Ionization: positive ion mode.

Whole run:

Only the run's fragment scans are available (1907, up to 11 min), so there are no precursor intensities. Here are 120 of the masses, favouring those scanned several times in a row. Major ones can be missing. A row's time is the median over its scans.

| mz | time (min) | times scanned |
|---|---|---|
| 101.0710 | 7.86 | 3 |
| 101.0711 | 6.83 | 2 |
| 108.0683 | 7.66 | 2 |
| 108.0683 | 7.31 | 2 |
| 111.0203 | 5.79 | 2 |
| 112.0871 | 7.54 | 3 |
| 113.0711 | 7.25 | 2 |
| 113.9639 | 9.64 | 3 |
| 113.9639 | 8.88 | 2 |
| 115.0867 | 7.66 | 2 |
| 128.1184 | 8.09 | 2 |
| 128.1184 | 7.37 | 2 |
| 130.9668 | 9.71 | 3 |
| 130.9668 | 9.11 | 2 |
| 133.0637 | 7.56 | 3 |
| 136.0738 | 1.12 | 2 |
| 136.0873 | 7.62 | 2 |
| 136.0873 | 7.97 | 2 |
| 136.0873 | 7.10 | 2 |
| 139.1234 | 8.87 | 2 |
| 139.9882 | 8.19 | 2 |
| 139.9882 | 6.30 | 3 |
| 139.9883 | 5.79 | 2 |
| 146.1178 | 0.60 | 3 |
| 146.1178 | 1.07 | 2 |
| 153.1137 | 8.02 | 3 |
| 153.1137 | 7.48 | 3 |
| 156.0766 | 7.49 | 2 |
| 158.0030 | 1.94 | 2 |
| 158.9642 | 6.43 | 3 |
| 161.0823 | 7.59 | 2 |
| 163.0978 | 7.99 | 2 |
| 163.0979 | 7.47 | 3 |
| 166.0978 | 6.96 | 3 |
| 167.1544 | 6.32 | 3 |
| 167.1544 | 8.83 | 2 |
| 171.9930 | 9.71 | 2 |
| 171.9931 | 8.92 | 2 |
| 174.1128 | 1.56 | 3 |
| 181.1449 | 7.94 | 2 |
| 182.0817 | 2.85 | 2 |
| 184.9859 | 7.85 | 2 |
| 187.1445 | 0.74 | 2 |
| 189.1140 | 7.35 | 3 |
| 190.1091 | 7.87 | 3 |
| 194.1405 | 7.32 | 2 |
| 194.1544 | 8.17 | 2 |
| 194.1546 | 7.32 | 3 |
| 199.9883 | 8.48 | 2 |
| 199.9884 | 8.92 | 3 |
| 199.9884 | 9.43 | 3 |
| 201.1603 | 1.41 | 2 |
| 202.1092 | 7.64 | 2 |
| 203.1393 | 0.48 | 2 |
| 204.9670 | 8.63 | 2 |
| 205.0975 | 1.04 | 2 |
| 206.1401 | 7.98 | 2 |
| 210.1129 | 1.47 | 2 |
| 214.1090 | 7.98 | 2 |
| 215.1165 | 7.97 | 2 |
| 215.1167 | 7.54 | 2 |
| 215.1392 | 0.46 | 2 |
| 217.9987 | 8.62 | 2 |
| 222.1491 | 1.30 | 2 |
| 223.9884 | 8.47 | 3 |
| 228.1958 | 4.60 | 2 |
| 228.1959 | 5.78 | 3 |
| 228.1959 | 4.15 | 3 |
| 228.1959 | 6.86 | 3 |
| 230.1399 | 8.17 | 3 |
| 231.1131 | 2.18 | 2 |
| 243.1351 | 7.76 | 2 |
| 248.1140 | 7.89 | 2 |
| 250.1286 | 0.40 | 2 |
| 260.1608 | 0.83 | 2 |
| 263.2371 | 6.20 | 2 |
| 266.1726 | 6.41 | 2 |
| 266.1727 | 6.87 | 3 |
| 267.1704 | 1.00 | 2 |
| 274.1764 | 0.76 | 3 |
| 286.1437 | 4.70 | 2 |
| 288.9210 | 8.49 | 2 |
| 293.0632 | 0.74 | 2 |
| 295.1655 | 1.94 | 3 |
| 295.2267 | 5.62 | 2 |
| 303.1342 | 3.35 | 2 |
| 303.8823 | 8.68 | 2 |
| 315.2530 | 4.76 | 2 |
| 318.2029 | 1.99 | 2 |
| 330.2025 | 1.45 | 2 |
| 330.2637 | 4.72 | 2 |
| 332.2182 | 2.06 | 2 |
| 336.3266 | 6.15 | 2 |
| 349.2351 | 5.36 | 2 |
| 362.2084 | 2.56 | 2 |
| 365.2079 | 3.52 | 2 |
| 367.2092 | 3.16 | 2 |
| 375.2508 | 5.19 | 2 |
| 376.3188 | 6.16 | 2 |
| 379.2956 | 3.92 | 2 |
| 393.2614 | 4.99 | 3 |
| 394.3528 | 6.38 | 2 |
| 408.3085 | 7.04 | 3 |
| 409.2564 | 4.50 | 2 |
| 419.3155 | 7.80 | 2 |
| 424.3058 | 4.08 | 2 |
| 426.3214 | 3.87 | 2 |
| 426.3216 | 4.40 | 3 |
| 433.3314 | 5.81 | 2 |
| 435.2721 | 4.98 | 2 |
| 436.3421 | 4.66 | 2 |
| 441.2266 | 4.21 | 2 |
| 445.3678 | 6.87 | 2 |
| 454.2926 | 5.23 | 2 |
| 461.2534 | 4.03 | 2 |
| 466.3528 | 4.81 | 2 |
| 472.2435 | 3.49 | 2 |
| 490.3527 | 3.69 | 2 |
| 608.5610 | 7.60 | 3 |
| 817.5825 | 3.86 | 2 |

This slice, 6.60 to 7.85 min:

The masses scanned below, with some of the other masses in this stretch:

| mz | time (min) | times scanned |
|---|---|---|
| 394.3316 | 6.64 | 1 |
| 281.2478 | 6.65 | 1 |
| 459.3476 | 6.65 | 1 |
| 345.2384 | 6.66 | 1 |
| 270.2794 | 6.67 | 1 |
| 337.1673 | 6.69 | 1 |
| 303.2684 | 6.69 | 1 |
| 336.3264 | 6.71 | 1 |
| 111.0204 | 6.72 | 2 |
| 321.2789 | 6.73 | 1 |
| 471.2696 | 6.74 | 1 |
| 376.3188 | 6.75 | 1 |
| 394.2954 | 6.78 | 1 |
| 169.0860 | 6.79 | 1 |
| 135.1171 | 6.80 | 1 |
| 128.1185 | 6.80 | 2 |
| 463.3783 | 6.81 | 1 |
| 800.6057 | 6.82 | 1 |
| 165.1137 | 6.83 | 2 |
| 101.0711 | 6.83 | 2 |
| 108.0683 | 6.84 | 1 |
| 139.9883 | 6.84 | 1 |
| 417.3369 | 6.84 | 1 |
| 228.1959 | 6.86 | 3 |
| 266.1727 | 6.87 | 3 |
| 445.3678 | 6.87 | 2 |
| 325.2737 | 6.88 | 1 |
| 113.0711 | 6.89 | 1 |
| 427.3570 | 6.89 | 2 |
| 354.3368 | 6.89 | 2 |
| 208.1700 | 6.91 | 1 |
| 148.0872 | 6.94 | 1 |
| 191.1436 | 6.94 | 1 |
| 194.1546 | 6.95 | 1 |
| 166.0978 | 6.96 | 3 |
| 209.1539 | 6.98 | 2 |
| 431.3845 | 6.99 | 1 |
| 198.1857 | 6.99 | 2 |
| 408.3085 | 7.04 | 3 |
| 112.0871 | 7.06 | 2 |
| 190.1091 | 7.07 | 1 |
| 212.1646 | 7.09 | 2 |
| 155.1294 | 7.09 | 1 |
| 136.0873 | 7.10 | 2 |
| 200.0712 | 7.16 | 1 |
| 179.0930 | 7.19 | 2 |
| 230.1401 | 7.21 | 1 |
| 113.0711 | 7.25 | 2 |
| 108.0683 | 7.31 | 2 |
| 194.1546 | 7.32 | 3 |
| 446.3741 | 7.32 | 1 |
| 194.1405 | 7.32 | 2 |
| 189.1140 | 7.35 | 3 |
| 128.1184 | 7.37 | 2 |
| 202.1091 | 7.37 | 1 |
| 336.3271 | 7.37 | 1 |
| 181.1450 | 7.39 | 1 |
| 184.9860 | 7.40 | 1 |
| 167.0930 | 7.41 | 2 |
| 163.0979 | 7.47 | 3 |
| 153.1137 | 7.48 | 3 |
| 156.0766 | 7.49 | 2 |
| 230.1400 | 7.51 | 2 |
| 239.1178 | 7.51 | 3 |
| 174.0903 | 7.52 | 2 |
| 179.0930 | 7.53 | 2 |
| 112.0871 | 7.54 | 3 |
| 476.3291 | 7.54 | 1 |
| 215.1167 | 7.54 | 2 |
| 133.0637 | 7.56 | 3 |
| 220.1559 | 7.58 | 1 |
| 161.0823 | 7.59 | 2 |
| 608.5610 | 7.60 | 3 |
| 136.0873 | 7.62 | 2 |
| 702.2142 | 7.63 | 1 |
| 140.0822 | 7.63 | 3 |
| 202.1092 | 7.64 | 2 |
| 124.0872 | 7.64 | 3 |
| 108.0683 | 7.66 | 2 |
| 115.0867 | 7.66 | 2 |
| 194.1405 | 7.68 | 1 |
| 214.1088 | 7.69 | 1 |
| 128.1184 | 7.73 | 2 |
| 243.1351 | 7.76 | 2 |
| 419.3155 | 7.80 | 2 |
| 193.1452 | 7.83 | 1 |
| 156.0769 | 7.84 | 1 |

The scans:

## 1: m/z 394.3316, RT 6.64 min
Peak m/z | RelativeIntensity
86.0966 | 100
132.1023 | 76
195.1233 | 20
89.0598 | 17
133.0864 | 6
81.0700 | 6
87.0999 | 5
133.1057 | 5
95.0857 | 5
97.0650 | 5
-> Tentatively the lipid FA 18:2 amide of leucine (C24H43NO3, [M+H]+).
Peak formulas, by exact mass: 132.1023 = C6H14NO2+ | 97.0650 = C6H9O+ | 95.0857 = C7H11+ | 86.0966 = C5H12N+ | 81.0700 = C6H9+

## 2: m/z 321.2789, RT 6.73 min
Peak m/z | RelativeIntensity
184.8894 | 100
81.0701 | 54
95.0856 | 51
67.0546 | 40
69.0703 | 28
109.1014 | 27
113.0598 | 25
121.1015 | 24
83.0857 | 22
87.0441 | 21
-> Ion formula C21H37O2+; adduct and structure open.
Peak formulas, by exact mass: 121.1015 = C9H13+ | 113.0598 = C6H9O2+ | 109.1014 = C8H13+ | 95.0856 = C7H11+ | 87.0441 = C4H7O2+ | 83.0857 = C6H11+ | 81.0701 = C6H9+ | 69.0703 = C5H9+ | 67.0546 = C5H7+

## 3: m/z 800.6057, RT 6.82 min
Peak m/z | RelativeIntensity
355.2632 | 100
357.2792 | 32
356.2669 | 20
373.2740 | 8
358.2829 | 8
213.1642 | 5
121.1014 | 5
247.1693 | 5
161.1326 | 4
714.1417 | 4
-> Tentatively CC(CCC(=O)OC1CCC2(C)C(C1)CC(O)C1C2CC(O)C2(C)C(C(C)CCC(=O)O)CCC12)C1CCC2C3C(O)CC4CC(O)CCC4(C)C3CCC12C or a related isomer (C48H78O8, [M+NH4]+). Class: Steroids and steroid derivatives.
Peak formulas, by exact mass: 373.2740 = C24H37O3+ | 357.2792 = C24H37O2+ | 355.2632 = C24H35O2+ | 247.1693 = C16H23O2+ | 213.1642 = C16H21+ | 161.1326 = C12H17+ | 121.1014 = C9H13+

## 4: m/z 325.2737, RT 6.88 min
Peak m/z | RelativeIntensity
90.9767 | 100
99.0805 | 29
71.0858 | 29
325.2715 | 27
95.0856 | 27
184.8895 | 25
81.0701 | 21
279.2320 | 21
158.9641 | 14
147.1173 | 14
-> Best ion formula, uncertain: C20H37O3+.
Peak formulas, by exact mass: 325.2715 = C20H37O3+ (precursor) | 279.2320 = C18H31O2+ (C2H6O lost) | 147.1173 = C11H15+ | 99.0805 = C6H11O+ | 95.0856 = C7H11+ | 81.0701 = C6H9+ | 71.0858 = C5H11+

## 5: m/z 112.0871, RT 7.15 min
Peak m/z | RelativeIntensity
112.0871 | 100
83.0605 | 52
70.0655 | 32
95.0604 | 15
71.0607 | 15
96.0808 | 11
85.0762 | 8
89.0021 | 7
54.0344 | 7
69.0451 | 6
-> Ion formula C5H10N3+; adduct and structure open.
Peak formulas, by exact mass: 112.0871 = C5H10N3+ (precursor) | 95.0604 = C5H7N2+ (NH3 lost) | 85.0762 = C4H9N2+ (HCN lost) | 83.0605 = C4H7N2+ (CH3N lost) | 71.0607 = C3H7N2+ (C2H3N lost) | 70.0655 = C4H8N+ (CH2N2 lost) | 69.0451 = C3H5N2+ (C2H5N lost) | 54.0344 = C3H4N+ (C2H6N2 lost)

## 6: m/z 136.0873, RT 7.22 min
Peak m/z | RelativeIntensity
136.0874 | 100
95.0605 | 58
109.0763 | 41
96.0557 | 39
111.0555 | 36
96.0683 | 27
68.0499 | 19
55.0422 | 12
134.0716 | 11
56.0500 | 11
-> Ion formula C7H10N3+; adduct and structure open.
Peak formulas, by exact mass: 136.0874 = C7H10N3+ (precursor) | 109.0763 = C6H9N2+ (HCN lost) | 96.0557 = C4H6N3+ (C3H4 lost) | 95.0605 = C5H7N2+ (C2H3N lost) | 68.0499 = C4H6N+ (C3H4N2 lost) | 56.0500 = C3H6N+ (C4H4N2 lost)

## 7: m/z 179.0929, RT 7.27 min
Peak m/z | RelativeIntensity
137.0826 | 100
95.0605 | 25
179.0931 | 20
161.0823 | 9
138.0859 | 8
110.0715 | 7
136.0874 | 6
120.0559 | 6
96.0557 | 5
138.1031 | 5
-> Ion formula C8H11N4O+; adduct and structure open.
Peak formulas, by exact mass: 179.0931 = C8H11N4O+ (precursor) | 161.0823 = C8H9N4+ (H2O lost) | 137.0826 = C6H9N4+ (C2H2O lost) | 136.0874 = C7H10N3+ (HNCO lost) | 120.0559 = C6H6N3+ (C2H5NO lost) | 110.0715 = C5H8N3+ (C3H3NO lost) | 96.0557 = C4H6N3+ (C4H5NO lost) | 95.0605 = C5H7N2+ (C3H4N2O lost)

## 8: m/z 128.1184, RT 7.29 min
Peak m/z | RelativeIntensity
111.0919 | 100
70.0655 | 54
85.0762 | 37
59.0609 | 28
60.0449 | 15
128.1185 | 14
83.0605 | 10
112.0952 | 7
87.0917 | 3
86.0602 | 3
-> Ion formula C6H14N3+; adduct and structure open.
Peak formulas, by exact mass: 128.1185 = C6H14N3+ (precursor) | 111.0919 = C6H11N2+ (NH3 lost) | 85.0762 = C4H9N2+ (C2H5N lost) | 83.0605 = C4H7N2+ (C2H7N lost) | 70.0655 = C4H8N+ (C2H6N2 lost) | 59.0609 = C2H7N2+ (C4H7N lost)
Possible structures for C6H13N3 [M+H]+ (probability): 10% 2-(2-methyl-4,5-dihydroimidazol-1-yl)ethanamine, CC1=NCCN1CCN | 90% other

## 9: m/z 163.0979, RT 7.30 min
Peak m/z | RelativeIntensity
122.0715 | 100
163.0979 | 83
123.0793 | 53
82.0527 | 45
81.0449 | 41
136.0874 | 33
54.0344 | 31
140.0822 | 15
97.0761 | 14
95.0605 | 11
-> Ion formula C8H11N4+; adduct and structure open.
Peak formulas, by exact mass: 163.0979 = C8H11N4+ (precursor) | 136.0874 = C7H10N3+ (HCN lost) | 123.0793 = C6H9N3+• | 122.0715 = C6H8N3+ (C2H3N lost) | 97.0761 = C5H9N2+ (C3H2N2 lost) | 95.0605 = C5H7N2+ (C3H4N2 lost) | 81.0449 = C4H5N2+ (C4H6N2 lost) | 54.0344 = C3H4N+ (C5H7N3 lost)

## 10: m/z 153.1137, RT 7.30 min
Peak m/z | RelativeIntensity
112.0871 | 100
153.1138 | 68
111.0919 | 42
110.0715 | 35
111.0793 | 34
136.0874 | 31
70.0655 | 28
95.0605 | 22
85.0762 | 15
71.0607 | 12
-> Ion formula C7H13N4+; adduct and structure open.
Peak formulas, by exact mass: 153.1138 = C7H13N4+ (precursor) | 136.0874 = C7H10N3+ (NH3 lost) | 112.0871 = C5H10N3+ (C2H3N lost) | 111.0919 = C6H11N2+ (CH2N2 lost) | 110.0715 = C5H8N3+ (C2H5N lost) | 95.0605 = C5H7N2+ (C2H6N2 lost) | 85.0762 = C4H9N2+ (C3H4N2 lost) | 71.0607 = C3H7N2+ (C4H6N2 lost) | 70.0655 = C4H8N+ (C3H5N3 lost)

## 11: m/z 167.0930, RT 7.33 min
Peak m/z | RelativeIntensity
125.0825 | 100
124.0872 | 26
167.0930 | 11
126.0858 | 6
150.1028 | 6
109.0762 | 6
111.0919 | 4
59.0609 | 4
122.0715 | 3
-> C7H11N4O+; most likely C7H10N4O as [M+H]+. No structure assigned. Class: Organonitrogen compounds.
Peak formulas, by exact mass: 167.0930 = C7H11N4O+ (precursor) | 125.0825 = C5H9N4+ (C2H2O lost) | 124.0872 = C6H10N3+ (HNCO lost) | 111.0919 = C6H11N2+ (CN2O lost) | 109.0762 = C6H9N2+ (CH2N2O lost)
Possible structures for C7H10N4O [M+H]+ (probability): 6% CC(=O)Nc1nc(C)nc(C)n1 (in silico) | 5% CC(=O)Nc1nnc(C)c(C)n1 (in silico) | 4% N-[6-(methylamino)pyrimidin-4-yl]acetamide, CNc1cc(NC(C)=O)ncn1 | 85% other

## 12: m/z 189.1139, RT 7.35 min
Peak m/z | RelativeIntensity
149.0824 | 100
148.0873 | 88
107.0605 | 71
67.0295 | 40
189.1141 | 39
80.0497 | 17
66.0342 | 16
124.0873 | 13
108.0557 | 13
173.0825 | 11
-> Best ion formula, uncertain: C10H13N4+.
Peak formulas, by exact mass: 189.1141 = C10H13N4+ (precursor) | 173.0825 = C9H9N4+ (CH4 lost) | 149.0824 = C7H9N4+ (C3H4 lost) | 148.0873 = C8H10N3+ (C2H3N lost) | 124.0873 = C6H10N3+ (C4H3N lost) | 108.0557 = C5H6N3+ (C5H7N lost) | 107.0605 = C6H7N2+ (C4H6N2 lost) | 80.0497 = C5H6N+ (C5H7N3 lost) | 67.0295 = C3H3N2+ (C7H10N2 lost) | 66.0342 = C4H4N+ (C6H9N3 lost)

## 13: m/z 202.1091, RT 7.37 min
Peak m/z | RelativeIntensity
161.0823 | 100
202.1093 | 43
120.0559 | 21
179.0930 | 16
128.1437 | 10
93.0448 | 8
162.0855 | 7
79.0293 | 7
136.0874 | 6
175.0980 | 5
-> Ion formula C10H12N5+; adduct and structure open.
Peak formulas, by exact mass: 202.1093 = C10H12N5+ (precursor) | 175.0980 = C9H11N4+ (HCN lost) | 161.0823 = C8H9N4+ (C2H3N lost) | 136.0874 = C7H10N3+ (C3H2N2 lost) | 120.0559 = C6H6N3+ (C4H6N2 lost) | 93.0448 = C5H5N2+ (C5H7N3 lost) | 79.0293 = C4H3N2+ (C6H9N3 lost)

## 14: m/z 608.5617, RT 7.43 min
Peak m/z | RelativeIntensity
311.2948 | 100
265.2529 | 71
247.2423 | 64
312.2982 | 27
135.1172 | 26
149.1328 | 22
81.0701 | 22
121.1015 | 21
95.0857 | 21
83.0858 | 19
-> C38H74NO4+; most likely C38H70O4 as [M+NH4]+. No structure assigned.
Peak formulas, by exact mass: 311.2948 = C20H39O2+ | 265.2529 = C18H33O+ | 247.2423 = C18H31+ | 149.1328 = C11H17+ | 135.1172 = C10H15+ | 121.1015 = C9H13+ | 95.0857 = C7H11+ | 83.0858 = C6H11+ | 81.0701 = C6H9+
Possible structures for C38H70O4 [M+NH4]+ (probability): 21% Polyoxyethylene dioleate, CCCCCCCCC=CCCCCCCCC(=O)OCCOC(=O)CCCCCCCC=CCCCCCCCC | 17% 1-[(Z)-octadec-9-enoyl]oxyethyl (Z)-octadec-9-enoate, CCCCCCCCC=CCCCCCCCC(=O)OC(C)OC(=O)CCCCCCCC=CCCCCCCCC | 62% other

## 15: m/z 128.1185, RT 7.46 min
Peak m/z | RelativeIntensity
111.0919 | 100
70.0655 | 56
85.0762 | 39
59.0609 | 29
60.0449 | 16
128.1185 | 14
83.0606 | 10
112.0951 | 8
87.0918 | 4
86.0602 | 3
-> Ion formula C6H14N3+; adduct and structure open.
Peak formulas, by exact mass: 128.1185 = C6H14N3+ (precursor) | 111.0919 = C6H11N2+ (NH3 lost) | 87.0918 = C4H11N2+ (C2H3N lost) | 85.0762 = C4H9N2+ (C2H5N lost) | 83.0606 = C4H7N2+ (C2H7N lost) | 70.0655 = C4H8N+ (C2H6N2 lost) | 59.0609 = C2H7N2+ (C4H7N lost)
Possible structures for C6H13N3 [M+H]+ (probability): 10% 2-(2-methyl-4,5-dihydroimidazol-1-yl)ethanamine, CC1=NCCN1CCN | 90% other

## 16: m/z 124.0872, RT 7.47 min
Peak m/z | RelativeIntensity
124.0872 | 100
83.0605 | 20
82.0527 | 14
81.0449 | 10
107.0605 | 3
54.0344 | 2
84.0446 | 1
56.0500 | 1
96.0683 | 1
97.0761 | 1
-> Ion formula C6H10N3+; adduct and structure open.
Peak formulas, by exact mass: 124.0872 = C6H10N3+ (precursor) | 107.0605 = C6H7N2+ (NH3 lost) | 97.0761 = C5H9N2+ (HCN lost) | 83.0605 = C4H7N2+ (C2H3N lost) | 81.0449 = C4H5N2+ (C2H5N lost) | 56.0500 = C3H6N+ (C3H4N2 lost) | 54.0344 = C3H4N+ (C3H6N2 lost)

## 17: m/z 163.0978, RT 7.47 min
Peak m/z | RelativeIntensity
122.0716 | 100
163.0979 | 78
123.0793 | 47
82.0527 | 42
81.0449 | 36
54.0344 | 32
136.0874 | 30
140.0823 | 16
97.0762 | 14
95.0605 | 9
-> Ion formula C8H11N4+; adduct and structure open.
Peak formulas, by exact mass: 163.0979 = C8H11N4+ (precursor) | 136.0874 = C7H10N3+ (HCN lost) | 123.0793 = C6H9N3+• | 122.0716 = C6H8N3+ (C2H3N lost) | 97.0762 = C5H9N2+ (C3H2N2 lost) | 95.0605 = C5H7N2+ (C3H4N2 lost) | 81.0449 = C4H5N2+ (C4H6N2 lost) | 54.0344 = C3H4N+ (C5H7N3 lost)

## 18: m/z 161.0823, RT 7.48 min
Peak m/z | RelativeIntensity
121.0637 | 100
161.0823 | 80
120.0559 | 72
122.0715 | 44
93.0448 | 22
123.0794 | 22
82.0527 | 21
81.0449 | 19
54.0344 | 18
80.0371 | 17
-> Ion formula C8H9N4+; adduct and structure open.
Peak formulas, by exact mass: 161.0823 = C8H9N4+ (precursor) | 122.0715 = C6H8N3+ (C2HN lost) | 121.0637 = C6H7N3+• | 120.0559 = C6H6N3+ (C2H3N lost) | 93.0448 = C5H5N2+ (C3H4N2 lost) | 81.0449 = C4H5N2+ (C4H4N2 lost) | 80.0371 = C4H4N2+• | 54.0344 = C3H4N+ (C5H5N3 lost)

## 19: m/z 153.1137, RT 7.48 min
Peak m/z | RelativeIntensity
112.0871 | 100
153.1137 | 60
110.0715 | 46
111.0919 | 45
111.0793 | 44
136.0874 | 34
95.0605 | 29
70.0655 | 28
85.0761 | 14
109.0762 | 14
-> Ion formula C7H13N4+; adduct and structure open.
Peak formulas, by exact mass: 153.1137 = C7H13N4+ (precursor) | 136.0874 = C7H10N3+ (NH3 lost) | 112.0871 = C5H10N3+ (C2H3N lost) | 111.0919 = C6H11N2+ (CH2N2 lost) | 110.0715 = C5H8N3+ (C2H5N lost) | 109.0762 = C6H9N2+ (CH4N2 lost) | 95.0605 = C5H7N2+ (C2H6N2 lost) | 85.0761 = C4H9N2+ (C3H4N2 lost) | 70.0655 = C4H8N+ (C3H5N3 lost)

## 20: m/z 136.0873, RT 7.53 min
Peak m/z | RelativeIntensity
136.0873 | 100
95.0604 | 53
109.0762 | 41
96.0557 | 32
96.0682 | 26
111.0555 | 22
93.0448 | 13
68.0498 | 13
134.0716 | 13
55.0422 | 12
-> Ion formula C7H10N3+; adduct and structure open.
Peak formulas, by exact mass: 136.0873 = C7H10N3+ (precursor) | 109.0762 = C6H9N2+ (HCN lost) | 96.0557 = C4H6N3+ (C3H4 lost) | 95.0604 = C5H7N2+ (C2H3N lost) | 93.0448 = C5H5N2+ (C2H5N lost) | 68.0498 = C4H6N+ (C3H4N2 lost)

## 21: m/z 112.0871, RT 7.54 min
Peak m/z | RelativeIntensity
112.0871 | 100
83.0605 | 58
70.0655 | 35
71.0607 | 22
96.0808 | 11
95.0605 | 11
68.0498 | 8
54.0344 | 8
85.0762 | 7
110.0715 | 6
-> Ion formula C5H10N3+; adduct and structure open.
Peak formulas, by exact mass: 112.0871 = C5H10N3+ (precursor) | 95.0605 = C5H7N2+ (NH3 lost) | 85.0762 = C4H9N2+ (HCN lost) | 83.0605 = C4H7N2+ (CH3N lost) | 71.0607 = C3H7N2+ (C2H3N lost) | 70.0655 = C4H8N+ (CH2N2 lost) | 68.0498 = C4H6N+ (CH4N2 lost) | 54.0344 = C3H4N+ (C2H6N2 lost)

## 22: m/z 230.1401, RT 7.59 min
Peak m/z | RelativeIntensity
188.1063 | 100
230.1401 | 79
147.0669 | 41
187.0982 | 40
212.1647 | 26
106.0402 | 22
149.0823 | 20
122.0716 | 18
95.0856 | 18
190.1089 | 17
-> Ion formula C12H16N5+; adduct and structure open. This ion alone may not settle the call.
Peak formulas, by exact mass: 230.1401 = C12H16N5+ (precursor) | 188.1063 = C10H12N4+• | 187.0982 = C10H11N4+ (C2H5N lost) | 149.0823 = C7H9N4+ (C5H7N lost) | 147.0669 = C7H7N4+ (C5H9N lost) | 122.0716 = C6H8N3+ (C6H8N2 lost) | 106.0402 = C5H4N3+ (C7H12N2 lost) | 95.0856 = C7H11+ (C5H5N5 lost)

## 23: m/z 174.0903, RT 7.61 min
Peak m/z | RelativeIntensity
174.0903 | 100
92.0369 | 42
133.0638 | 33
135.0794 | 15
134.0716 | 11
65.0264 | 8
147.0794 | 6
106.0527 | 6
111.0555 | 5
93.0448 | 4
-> Precursor loses HCN to 147.0794. Low-mass fragments fit 134.0716 C7H8N3+.

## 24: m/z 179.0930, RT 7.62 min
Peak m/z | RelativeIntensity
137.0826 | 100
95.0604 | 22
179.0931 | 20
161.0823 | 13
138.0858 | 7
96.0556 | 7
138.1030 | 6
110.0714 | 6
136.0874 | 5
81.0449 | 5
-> Ion formula C8H11N4O+; adduct and structure open.
Peak formulas, by exact mass: 179.0931 = C8H11N4O+ (precursor) | 161.0823 = C8H9N4+ (H2O lost) | 137.0826 = C6H9N4+ (C2H2O lost) | 136.0874 = C7H10N3+ (HNCO lost) | 110.0714 = C5H8N3+ (C3H3NO lost) | 96.0556 = C4H6N3+ (C4H5NO lost) | 95.0604 = C5H7N2+ (C3H4N2O lost) | 81.0449 = C4H5N2+ (C4H6N2O lost)

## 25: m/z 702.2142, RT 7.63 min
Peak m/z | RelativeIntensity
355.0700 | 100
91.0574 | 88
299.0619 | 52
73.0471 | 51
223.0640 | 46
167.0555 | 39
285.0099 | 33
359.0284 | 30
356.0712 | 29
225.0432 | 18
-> Reads as siloxane background ion.

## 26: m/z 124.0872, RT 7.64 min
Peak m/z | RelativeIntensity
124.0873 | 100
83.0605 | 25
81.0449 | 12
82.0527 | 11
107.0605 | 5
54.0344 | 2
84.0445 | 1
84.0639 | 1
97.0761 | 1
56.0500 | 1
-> Ion formula C6H10N3+; adduct and structure open.
Peak formulas, by exact mass: 124.0873 = C6H10N3+ (precursor) | 107.0605 = C6H7N2+ (NH3 lost) | 97.0761 = C5H9N2+ (HCN lost) | 83.0605 = C4H7N2+ (C2H3N lost) | 81.0449 = C4H5N2+ (C2H5N lost) | 56.0500 = C3H6N+ (C3H4N2 lost) | 54.0344 = C3H4N+ (C3H6N2 lost)

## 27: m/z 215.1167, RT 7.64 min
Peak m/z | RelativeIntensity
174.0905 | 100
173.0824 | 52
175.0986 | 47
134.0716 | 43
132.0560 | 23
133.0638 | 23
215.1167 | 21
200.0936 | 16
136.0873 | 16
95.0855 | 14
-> Low-mass fragments fit 173.0824 C9H9N4+, 95.0855 C7H11+.

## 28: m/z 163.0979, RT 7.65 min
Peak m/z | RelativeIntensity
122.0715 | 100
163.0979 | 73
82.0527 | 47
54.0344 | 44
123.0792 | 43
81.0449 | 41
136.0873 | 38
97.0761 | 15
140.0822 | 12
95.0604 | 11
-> Ion formula C8H11N4+; adduct and structure open.
Peak formulas, by exact mass: 163.0979 = C8H11N4+ (precursor) | 136.0873 = C7H10N3+ (HCN lost) | 123.0792 = C6H9N3+• | 122.0715 = C6H8N3+ (C2H3N lost) | 97.0761 = C5H9N2+ (C3H2N2 lost) | 95.0604 = C5H7N2+ (C3H4N2 lost) | 81.0449 = C4H5N2+ (C4H6N2 lost) | 54.0344 = C3H4N+ (C5H7N3 lost)

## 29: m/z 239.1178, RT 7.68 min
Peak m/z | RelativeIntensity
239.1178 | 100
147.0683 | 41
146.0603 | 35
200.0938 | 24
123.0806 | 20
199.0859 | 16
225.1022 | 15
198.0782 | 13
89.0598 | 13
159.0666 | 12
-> Best ion formula, uncertain: C15H15N2O+. This scan alone may not settle the call.
Peak formulas, by exact mass: 239.1178 = C15H15N2O+ (precursor) | 225.1022 = C14H13N2O+ (CH2 lost) | 200.0938 = C12H12N2O+• | 198.0782 = C12H10N2O+• | 147.0683 = C9H9NO+• | 146.0603 = C9H8NO+ (C6H7N lost) | 123.0806 = C8H11O+ (C7H4N2 lost)

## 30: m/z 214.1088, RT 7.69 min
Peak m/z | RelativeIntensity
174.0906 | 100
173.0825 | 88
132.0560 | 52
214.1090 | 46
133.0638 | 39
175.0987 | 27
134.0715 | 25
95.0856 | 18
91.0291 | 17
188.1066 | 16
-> Ion formula C11H12N5+; adduct and structure open.
Peak formulas, by exact mass: 214.1090 = C11H12N5+ (precursor) | 188.1066 = C10H12N4+• | 175.0987 = C9H11N4+ (C2HN lost) | 174.0906 = C9H10N4+• | 173.0825 = C9H9N4+ (C2H3N lost) | 134.0715 = C7H8N3+ (C4H4N2 lost) | 133.0638 = C7H7N3+• | 132.0560 = C7H6N3+ (C4H6N2 lost) | 91.0291 = C5H3N2+ (C6H9N3 lost)

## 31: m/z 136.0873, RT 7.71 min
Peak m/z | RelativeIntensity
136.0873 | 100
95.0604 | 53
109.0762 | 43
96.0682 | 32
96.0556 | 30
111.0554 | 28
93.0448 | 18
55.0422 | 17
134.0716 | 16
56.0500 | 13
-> Ion formula C7H10N3+; adduct and structure open.
Peak formulas, by exact mass: 136.0873 = C7H10N3+ (precursor) | 109.0762 = C6H9N2+ (HCN lost) | 96.0556 = C4H6N3+ (C3H4 lost) | 95.0604 = C5H7N2+ (C2H3N lost) | 93.0448 = C5H5N2+ (C2H5N lost) | 56.0500 = C3H6N+ (C4H4N2 lost)

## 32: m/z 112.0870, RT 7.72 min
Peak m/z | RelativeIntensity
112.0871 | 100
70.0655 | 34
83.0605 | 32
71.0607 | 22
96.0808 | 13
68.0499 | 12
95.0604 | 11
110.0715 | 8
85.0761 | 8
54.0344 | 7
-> Ion formula C5H10N3+; adduct and structure open.
Peak formulas, by exact mass: 112.0871 = C5H10N3+ (precursor) | 95.0604 = C5H7N2+ (NH3 lost) | 85.0761 = C4H9N2+ (HCN lost) | 83.0605 = C4H7N2+ (CH3N lost) | 71.0607 = C3H7N2+ (C2H3N lost) | 70.0655 = C4H8N+ (CH2N2 lost) | 68.0499 = C4H6N+ (CH4N2 lost) | 54.0344 = C3H4N+ (C2H6N2 lost)

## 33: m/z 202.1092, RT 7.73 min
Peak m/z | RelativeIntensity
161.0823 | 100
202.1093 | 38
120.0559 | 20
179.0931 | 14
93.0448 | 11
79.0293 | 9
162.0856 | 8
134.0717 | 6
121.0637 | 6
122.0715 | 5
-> Ion formula C10H12N5+; adduct and structure open.
Peak formulas, by exact mass: 202.1093 = C10H12N5+ (precursor) | 161.0823 = C8H9N4+ (C2H3N lost) | 134.0717 = C7H8N3+ (C3H4N2 lost) | 122.0715 = C6H8N3+ (C4H4N2 lost) | 120.0559 = C6H6N3+ (C4H6N2 lost) | 93.0448 = C5H5N2+ (C5H7N3 lost) | 79.0293 = C4H3N2+ (C6H9N3 lost)

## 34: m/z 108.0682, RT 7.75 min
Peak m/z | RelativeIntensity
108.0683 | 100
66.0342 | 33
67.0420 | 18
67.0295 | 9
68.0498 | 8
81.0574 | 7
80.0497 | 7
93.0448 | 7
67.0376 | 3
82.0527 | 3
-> Precursor loses HCN to 81.0574. Low-mass fragments fit 93.0448 C5H5N2+, 80.0497 C5H6N+, 68.0498 C4H6N+, 67.0295 C3H3N2+, 66.0342 C4H4N+.

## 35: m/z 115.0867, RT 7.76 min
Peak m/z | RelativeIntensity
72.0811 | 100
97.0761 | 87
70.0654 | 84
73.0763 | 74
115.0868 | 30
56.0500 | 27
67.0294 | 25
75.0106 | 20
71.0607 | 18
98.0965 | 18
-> C5H11N2O+; most likely C5H10N2O as [M+H]+. No structure assigned.
Peak formulas, by exact mass: 115.0868 = C5H11N2O+ (precursor) | 97.0761 = C5H9N2+ (H2O lost) | 73.0763 = C3H9N2+ (C2H2O lost) | 72.0811 = C4H10N+ (HNCO lost) | 71.0607 = C3H7N2+ (C2H4O lost) | 70.0654 = C4H8N+ (CH3NO lost) | 67.0294 = C3H3N2+ | 56.0500 = C3H6N+ (C2H5NO lost)

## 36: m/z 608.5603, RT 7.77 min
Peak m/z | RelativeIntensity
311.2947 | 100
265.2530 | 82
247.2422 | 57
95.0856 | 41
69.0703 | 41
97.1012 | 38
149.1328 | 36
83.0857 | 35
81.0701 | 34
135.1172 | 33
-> C38H74NO4+; most likely C38H70O4 as [M+NH4]+. No structure assigned.
Peak formulas, by exact mass: 311.2947 = C20H39O2+ | 265.2530 = C18H33O+ | 247.2422 = C18H31+ | 149.1328 = C11H17+ | 135.1172 = C10H15+ | 97.1012 = C7H13+ | 95.0856 = C7H11+ | 83.0857 = C6H11+ | 81.0701 = C6H9+ | 69.0703 = C5H9+
Possible structures for C38H70O4 [M+NH4]+ (probability): 21% Polyoxyethylene dioleate, CCCCCCCCC=CCCCCCCCC(=O)OCCOC(=O)CCCCCCCC=CCCCCCCCC | 17% 1-[(Z)-octadec-9-enoyl]oxyethyl (Z)-octadec-9-enoate, CCCCCCCCC=CCCCCCCCC(=O)OC(C)OC(=O)CCCCCCCC=CCCCCCCCC | 62% other

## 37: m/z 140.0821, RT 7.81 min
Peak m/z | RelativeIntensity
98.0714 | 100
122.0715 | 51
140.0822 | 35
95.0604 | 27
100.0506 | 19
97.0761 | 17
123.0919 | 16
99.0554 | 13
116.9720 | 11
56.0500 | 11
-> C6H10N3O+; most likely C6H9N3O as [M+H]+. No structure assigned.
Peak formulas, by exact mass: 140.0822 = C6H10N3O+ (precursor) | 122.0715 = C6H8N3+ (H2O lost) | 100.0506 = C3H6N3O+ (C3H4 lost) | 99.0554 = C4H7N2O+ (C2H3N lost) | 98.0714 = C4H8N3+ (C2H2O lost) | 97.0761 = C5H9N2+ (HNCO lost) | 95.0604 = C5H7N2+ (CH3NO lost) | 56.0500 = C3H6N+ (C3H4N2O lost)

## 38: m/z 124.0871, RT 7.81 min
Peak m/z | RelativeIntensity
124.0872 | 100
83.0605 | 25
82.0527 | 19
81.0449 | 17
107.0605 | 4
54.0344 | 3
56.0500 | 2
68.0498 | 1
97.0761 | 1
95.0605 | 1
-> Ion formula C6H10N3+; adduct and structure open.
Peak formulas, by exact mass: 124.0872 = C6H10N3+ (precursor) | 107.0605 = C6H7N2+ (NH3 lost) | 97.0761 = C5H9N2+ (HCN lost) | 83.0605 = C4H7N2+ (C2H3N lost) | 81.0449 = C4H5N2+ (C2H5N lost) | 68.0498 = C4H6N+ (C2H4N2 lost) | 56.0500 = C3H6N+ (C3H4N2 lost) | 54.0344 = C3H4N+ (C3H6N2 lost)

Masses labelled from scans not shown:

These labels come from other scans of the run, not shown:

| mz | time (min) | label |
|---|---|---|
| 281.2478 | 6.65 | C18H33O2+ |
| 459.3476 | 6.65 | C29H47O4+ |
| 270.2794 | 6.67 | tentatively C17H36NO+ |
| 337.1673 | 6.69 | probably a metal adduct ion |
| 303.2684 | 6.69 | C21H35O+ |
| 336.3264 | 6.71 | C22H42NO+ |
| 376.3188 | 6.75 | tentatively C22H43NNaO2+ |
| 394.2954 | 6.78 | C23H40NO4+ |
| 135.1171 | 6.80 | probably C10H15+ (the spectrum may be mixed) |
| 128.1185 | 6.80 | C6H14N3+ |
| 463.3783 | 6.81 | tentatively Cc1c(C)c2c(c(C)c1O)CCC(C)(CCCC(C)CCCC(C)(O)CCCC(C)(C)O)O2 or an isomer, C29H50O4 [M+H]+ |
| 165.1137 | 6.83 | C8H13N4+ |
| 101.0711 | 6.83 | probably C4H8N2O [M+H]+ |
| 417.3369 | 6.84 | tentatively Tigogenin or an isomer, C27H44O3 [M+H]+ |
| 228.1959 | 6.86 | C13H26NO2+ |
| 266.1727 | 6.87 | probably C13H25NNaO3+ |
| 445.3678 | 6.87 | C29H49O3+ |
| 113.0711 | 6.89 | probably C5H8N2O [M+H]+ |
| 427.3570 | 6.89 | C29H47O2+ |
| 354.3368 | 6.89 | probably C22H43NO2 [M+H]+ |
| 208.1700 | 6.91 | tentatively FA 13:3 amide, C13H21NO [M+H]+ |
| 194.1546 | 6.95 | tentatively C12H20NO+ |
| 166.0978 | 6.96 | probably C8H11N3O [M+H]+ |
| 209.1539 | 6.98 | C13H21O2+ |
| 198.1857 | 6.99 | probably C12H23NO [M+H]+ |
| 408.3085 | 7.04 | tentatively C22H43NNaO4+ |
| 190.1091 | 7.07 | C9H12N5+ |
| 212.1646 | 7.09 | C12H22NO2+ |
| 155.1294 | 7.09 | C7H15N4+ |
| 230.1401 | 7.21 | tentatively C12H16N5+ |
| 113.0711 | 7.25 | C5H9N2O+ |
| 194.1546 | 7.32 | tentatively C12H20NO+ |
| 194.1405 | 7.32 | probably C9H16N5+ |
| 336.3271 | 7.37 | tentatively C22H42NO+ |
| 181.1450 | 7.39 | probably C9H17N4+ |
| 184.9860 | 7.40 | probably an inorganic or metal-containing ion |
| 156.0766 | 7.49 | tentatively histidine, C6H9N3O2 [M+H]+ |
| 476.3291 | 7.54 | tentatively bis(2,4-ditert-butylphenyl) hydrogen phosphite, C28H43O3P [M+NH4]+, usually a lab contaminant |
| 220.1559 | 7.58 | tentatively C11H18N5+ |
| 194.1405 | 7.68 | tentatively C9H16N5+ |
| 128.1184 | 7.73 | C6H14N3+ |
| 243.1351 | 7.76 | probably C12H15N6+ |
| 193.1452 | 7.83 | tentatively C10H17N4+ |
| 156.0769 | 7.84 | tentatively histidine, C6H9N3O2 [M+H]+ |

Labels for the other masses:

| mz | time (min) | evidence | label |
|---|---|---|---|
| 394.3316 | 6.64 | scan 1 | tentatively FA 18:2 amide of leucine, C24H43NO3 [M+H]+ |
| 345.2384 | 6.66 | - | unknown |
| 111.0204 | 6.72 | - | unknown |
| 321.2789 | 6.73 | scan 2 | C21H37O2+ |
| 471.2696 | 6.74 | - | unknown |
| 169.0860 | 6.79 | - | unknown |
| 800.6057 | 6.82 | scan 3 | tentatively CC(CCC(=O)OC1CCC2(C)C(C1)CC(O)C1C2CC(O)C2(C)C(C(C)CCC(=O)O)CCC12)C1CCC2C3C(O)CC4CC(O)CCC4(C)C3CCC12C or an isomer, C48H78O8 [M+NH4]+ |
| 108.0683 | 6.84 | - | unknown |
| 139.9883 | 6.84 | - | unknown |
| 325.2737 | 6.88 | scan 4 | tentatively C20H37O3+ |
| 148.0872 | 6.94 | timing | probably [M+H-H2O]+ of the molecule that gives 166.0978 (C8H11N3O) |
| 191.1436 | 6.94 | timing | probably [M+H-NH3]+ of the molecule that gives 208.1700 (tentatively FA 13:3 amide) |
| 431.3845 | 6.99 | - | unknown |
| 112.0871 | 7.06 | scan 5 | C5H10N3+ |
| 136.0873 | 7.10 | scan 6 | C7H10N3+ |
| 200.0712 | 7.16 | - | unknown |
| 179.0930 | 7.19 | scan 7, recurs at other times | C8H11N4O+ (perhaps background, or a peak's tail) |
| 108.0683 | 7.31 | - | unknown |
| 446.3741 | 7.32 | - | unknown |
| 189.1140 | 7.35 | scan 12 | tentatively C10H13N4+ |
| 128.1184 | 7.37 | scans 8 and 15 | C6H14N3+ |
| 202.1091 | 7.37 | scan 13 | C10H12N5+ |
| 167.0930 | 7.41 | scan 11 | probably C7H10N4O [M+H]+ |
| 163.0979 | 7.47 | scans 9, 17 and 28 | C8H11N4+ |
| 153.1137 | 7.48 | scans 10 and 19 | C7H13N4+ |
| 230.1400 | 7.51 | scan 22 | probably C12H16N5+ |
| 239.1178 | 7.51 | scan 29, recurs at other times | tentatively C15H15N2O+ (perhaps background, or a peak's tail) |
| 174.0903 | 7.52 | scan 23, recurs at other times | unknown (perhaps background, or a peak's tail) |
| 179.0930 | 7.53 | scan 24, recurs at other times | C8H11N4O+ (perhaps background, or a peak's tail) |
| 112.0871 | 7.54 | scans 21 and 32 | C5H10N3+ |
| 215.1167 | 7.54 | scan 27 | unknown |
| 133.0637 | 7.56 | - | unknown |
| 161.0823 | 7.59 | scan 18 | C8H9N4+ |
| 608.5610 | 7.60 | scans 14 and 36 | probably C38H70O4 [M+NH4]+ |
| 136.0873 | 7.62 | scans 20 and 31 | C7H10N3+ |
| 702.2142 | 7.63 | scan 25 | probably a siloxane background ion |
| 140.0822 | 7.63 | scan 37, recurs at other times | probably C6H9N3O [M+H]+ (perhaps background, or a peak's tail) |
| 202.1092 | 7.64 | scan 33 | C10H12N5+ |
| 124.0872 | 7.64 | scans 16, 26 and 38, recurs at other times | C6H10N3+ (perhaps background, or a peak's tail) |
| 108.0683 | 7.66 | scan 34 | unknown |
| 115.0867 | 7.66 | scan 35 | probably C5H10N2O [M+H]+ |
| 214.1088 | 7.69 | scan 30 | C11H12N5+ |
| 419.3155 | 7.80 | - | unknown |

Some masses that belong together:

- At 6.91 min, 2 masses probably come from one molecule, tentatively FA 13:3 amide (C13H21NO): 208.1700 [M+H]+ and 191.1436 [M+H-NH3]+.
- At 6.96 min, 2 masses probably come from one molecule, C8H11N3O: 166.0978 [M+H]+ and 148.0872 [M+H-H2O]+.